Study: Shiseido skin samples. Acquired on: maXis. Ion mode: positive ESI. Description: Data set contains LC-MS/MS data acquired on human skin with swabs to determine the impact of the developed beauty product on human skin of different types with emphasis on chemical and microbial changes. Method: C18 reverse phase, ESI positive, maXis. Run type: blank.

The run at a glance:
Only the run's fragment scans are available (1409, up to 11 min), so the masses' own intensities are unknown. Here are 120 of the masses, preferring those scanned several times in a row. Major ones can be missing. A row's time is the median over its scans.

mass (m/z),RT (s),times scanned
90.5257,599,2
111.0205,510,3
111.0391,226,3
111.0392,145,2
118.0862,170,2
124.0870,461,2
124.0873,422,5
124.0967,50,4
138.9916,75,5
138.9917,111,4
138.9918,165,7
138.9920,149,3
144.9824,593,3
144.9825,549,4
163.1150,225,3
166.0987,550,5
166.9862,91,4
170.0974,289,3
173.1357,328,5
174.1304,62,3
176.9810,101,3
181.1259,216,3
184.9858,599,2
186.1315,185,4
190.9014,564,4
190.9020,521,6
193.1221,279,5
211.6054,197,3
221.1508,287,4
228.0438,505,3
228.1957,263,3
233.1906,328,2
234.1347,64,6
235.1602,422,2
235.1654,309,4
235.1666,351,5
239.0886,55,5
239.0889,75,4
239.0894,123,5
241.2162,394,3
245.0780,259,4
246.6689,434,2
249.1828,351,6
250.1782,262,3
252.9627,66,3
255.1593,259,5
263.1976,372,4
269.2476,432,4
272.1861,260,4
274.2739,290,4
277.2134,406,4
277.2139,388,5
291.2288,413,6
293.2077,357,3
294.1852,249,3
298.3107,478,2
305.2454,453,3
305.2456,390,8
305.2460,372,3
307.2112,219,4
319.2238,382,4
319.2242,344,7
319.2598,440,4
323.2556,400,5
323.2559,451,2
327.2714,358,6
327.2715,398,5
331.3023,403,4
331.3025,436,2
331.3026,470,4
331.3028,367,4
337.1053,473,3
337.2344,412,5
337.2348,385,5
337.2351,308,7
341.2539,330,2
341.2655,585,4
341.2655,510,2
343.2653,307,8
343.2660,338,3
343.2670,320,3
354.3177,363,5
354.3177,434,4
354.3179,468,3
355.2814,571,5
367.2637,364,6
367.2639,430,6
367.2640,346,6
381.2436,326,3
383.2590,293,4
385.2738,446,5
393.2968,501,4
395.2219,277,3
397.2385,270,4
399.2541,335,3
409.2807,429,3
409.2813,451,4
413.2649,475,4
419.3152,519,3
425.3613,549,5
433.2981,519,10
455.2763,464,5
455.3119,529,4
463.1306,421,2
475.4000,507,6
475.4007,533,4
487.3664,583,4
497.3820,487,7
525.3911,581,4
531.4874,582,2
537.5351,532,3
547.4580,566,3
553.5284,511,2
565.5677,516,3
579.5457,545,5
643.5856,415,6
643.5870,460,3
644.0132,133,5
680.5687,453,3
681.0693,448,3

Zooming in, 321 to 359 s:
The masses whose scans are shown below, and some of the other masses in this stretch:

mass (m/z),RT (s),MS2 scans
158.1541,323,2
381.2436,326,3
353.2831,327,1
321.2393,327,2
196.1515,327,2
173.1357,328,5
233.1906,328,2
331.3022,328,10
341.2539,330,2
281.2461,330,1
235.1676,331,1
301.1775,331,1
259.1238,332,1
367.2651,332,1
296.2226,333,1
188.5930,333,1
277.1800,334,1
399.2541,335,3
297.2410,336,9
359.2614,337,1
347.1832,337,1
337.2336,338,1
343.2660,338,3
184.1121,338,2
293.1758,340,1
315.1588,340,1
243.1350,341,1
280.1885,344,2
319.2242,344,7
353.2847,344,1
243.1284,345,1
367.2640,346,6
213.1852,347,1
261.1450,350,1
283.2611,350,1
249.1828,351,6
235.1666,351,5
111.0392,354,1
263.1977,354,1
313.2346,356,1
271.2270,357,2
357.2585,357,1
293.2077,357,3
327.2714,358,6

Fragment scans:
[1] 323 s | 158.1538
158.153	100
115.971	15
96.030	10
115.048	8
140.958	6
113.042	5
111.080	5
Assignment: Tentative composition C9H20NO+.

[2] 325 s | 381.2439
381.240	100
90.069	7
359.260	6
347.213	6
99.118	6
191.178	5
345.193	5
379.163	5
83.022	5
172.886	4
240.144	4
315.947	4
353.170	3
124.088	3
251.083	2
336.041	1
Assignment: Tentative composition C23H34NaO3+. Another ion of the same compound would help confirm this.

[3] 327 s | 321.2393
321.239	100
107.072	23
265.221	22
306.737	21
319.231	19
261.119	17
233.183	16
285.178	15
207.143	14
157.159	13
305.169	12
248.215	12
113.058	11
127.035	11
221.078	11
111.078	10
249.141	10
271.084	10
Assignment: Tentative composition C18H34NaO3+. Another ion of the same compound would help confirm this.

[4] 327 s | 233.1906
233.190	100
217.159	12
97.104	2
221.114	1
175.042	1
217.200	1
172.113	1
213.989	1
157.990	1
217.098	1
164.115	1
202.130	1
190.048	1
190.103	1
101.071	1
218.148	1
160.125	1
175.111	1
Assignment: Candidate ion formulas, none certain: C16H25O+, score 0.10. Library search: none.

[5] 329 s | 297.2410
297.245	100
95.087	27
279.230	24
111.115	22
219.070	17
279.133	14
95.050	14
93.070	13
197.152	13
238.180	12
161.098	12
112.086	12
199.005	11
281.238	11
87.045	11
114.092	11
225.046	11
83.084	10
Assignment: Tentative composition C18H33O3+.

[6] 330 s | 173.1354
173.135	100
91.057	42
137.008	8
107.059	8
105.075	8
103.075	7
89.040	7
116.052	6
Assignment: Candidate ion formulas, none certain: C10H21S+, score 0.39. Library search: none.

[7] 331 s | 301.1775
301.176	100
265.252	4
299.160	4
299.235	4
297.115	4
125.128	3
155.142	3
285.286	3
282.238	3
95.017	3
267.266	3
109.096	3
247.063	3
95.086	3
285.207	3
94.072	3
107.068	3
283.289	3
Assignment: Tentative composition C17H26NaO3+. Another ion of the same compound would help confirm this.

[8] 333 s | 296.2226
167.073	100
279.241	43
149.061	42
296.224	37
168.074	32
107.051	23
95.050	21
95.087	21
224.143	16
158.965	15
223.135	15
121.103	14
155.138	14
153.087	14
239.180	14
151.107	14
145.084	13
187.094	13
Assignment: Tentative composition C17H30NO3+. This scan alone may not settle the call. Some main peaks are unassigned, so the spectrum may be mixed.

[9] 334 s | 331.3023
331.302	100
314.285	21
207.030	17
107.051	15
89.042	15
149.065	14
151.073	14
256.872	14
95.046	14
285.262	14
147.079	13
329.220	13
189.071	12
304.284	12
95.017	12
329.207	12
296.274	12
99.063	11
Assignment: Precursor loses C2H6O to 285.262. No confident formula. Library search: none.

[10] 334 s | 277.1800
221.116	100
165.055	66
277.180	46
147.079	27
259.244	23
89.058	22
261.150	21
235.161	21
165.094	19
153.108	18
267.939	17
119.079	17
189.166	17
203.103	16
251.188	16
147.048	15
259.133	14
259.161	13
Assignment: Tentative composition C17H25O3+. Estimated probability 0.70.
Peaks: 147.079 C10H11O+ | 165.055 C9H9O3+ | 189.166 C14H21+ loss of C3H4O3 | 221.116 C13H17O3+ loss of C4H8 | 261.150 C16H21O3+ loss of CH4 | 277.180 C17H25O3+ (precursor)

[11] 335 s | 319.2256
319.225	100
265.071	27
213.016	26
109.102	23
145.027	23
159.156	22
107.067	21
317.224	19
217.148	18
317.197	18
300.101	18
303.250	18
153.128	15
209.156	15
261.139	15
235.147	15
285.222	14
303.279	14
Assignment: Tentative composition C18H32NaO3+. Another ion of the same compound would help confirm this.

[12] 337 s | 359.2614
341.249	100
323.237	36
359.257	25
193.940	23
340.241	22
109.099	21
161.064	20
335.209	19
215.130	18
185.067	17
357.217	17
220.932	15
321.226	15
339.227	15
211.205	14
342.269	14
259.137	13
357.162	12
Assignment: Tentative composition C23H35O3+. This scan alone may not settle the call.

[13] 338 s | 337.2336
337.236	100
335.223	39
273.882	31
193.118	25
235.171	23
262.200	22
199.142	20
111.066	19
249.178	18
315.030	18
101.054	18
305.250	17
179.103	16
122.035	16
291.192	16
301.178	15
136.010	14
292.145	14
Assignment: Tentative composition C20H33O4+. This scan alone may not settle the call.

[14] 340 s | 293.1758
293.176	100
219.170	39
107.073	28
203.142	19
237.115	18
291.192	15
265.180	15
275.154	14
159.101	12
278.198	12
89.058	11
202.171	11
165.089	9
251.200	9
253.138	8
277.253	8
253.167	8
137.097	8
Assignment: Precursor loses CO to 265.180, C4H8 to 237.115. Small ions: 89.058 C4H9O2+. Possible markers: 89.058 (polyethylene glycol unit). No confident formula. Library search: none.

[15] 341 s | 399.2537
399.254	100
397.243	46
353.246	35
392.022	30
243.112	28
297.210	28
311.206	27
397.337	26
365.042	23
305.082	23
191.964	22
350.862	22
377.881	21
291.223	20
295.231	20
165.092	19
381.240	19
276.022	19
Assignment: Precursor loses H2O to 381.240, CH2O2 to 353.246. No confident formula. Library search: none.

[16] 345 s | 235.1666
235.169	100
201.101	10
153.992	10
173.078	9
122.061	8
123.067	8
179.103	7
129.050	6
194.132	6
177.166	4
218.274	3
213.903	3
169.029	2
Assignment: Tentative composition C15H23O2+. This scan alone may not settle the call.

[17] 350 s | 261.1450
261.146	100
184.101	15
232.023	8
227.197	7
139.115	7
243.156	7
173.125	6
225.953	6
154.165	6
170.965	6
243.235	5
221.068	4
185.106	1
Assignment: Tentative composition C14H22NaO3+. Another ion of the same compound would help confirm this.

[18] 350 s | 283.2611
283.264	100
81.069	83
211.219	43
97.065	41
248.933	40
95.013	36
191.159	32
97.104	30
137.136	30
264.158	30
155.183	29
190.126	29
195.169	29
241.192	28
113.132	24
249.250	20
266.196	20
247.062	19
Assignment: The ion is C18H35O2+. This scan alone may not settle the call.

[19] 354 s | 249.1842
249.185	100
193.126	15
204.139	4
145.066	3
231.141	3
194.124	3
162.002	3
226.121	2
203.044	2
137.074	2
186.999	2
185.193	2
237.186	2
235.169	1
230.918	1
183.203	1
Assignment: Tentative composition C16H25O2+. This scan alone may not settle the call.

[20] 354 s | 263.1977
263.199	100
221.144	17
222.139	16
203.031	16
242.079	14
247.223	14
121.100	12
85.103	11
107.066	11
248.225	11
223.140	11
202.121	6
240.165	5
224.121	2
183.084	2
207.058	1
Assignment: Tentative composition C15H28NaO2+. Another ion of the same compound would help confirm this.

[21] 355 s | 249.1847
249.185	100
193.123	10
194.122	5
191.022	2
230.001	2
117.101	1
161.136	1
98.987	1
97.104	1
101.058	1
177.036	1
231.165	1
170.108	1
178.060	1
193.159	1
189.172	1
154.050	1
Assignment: Tentative composition C16H25O2+. This scan alone may not settle the call.

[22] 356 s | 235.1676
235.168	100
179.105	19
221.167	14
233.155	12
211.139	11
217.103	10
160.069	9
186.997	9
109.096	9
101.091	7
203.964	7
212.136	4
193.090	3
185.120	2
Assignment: Tentative composition C15H23O2+. This scan alone may not settle the call.

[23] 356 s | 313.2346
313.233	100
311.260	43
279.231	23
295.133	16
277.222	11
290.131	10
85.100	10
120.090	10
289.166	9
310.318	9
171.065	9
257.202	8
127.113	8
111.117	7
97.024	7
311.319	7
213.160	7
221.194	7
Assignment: Small ions: 111.117 C8H15+, 85.100 C6H13+. No confident formula. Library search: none.

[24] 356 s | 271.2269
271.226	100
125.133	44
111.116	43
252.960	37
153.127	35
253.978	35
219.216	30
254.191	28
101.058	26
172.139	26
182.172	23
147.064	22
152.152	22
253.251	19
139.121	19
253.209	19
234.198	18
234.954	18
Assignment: Tentative composition C16H31O3+. Another ion of the same compound would help confirm this.

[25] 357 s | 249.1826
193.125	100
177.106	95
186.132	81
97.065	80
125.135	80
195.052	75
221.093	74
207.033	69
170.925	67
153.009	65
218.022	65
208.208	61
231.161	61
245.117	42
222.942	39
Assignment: Tentative composition C16H25O2+. This scan alone may not settle the call.

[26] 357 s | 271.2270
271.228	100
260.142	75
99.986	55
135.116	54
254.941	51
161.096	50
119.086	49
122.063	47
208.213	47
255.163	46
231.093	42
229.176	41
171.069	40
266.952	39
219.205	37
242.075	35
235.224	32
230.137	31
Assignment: Tentative composition C16H31O3+. Another ion of the same compound would help confirm this. Some main peaks are unassigned, so the spectrum may be mixed.

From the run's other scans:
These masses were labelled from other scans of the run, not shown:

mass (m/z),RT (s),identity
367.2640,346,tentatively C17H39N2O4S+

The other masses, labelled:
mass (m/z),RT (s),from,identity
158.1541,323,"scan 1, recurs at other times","tentatively C9H20NO+ (perhaps background, or a peak's tail)"
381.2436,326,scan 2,tentatively C23H34NaO3+
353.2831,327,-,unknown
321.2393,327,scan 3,tentatively C18H34NaO3+
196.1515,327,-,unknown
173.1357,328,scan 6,unknown
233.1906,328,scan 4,unknown
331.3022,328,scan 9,unknown
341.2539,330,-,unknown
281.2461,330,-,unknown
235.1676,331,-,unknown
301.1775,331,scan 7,tentatively C17H26NaO3+
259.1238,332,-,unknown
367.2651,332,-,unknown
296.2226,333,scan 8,tentatively C17H30NO3+ (the spectrum may be mixed)
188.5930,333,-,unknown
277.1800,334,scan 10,tentatively C17H25O3+
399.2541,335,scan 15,unknown
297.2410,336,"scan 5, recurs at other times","tentatively C18H33O3+ (perhaps background, or a peak's tail)"
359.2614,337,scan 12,tentatively C23H35O3+
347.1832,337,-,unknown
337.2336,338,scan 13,tentatively C20H33O4+
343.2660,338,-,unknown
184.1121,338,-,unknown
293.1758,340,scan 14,unknown
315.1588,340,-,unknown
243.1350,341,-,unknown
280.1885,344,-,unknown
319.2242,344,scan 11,tentatively C18H32NaO3+
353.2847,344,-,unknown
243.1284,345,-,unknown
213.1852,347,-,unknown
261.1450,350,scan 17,tentatively C14H22NaO3+
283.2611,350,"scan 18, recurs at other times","probably C18H35O2+ (perhaps background, or a peak's tail)"
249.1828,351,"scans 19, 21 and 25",tentatively C16H25O2+
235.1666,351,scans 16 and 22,tentatively C15H23O2+
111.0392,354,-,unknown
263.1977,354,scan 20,tentatively C15H28NaO2+
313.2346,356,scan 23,unknown
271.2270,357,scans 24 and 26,tentatively C16H31O3+
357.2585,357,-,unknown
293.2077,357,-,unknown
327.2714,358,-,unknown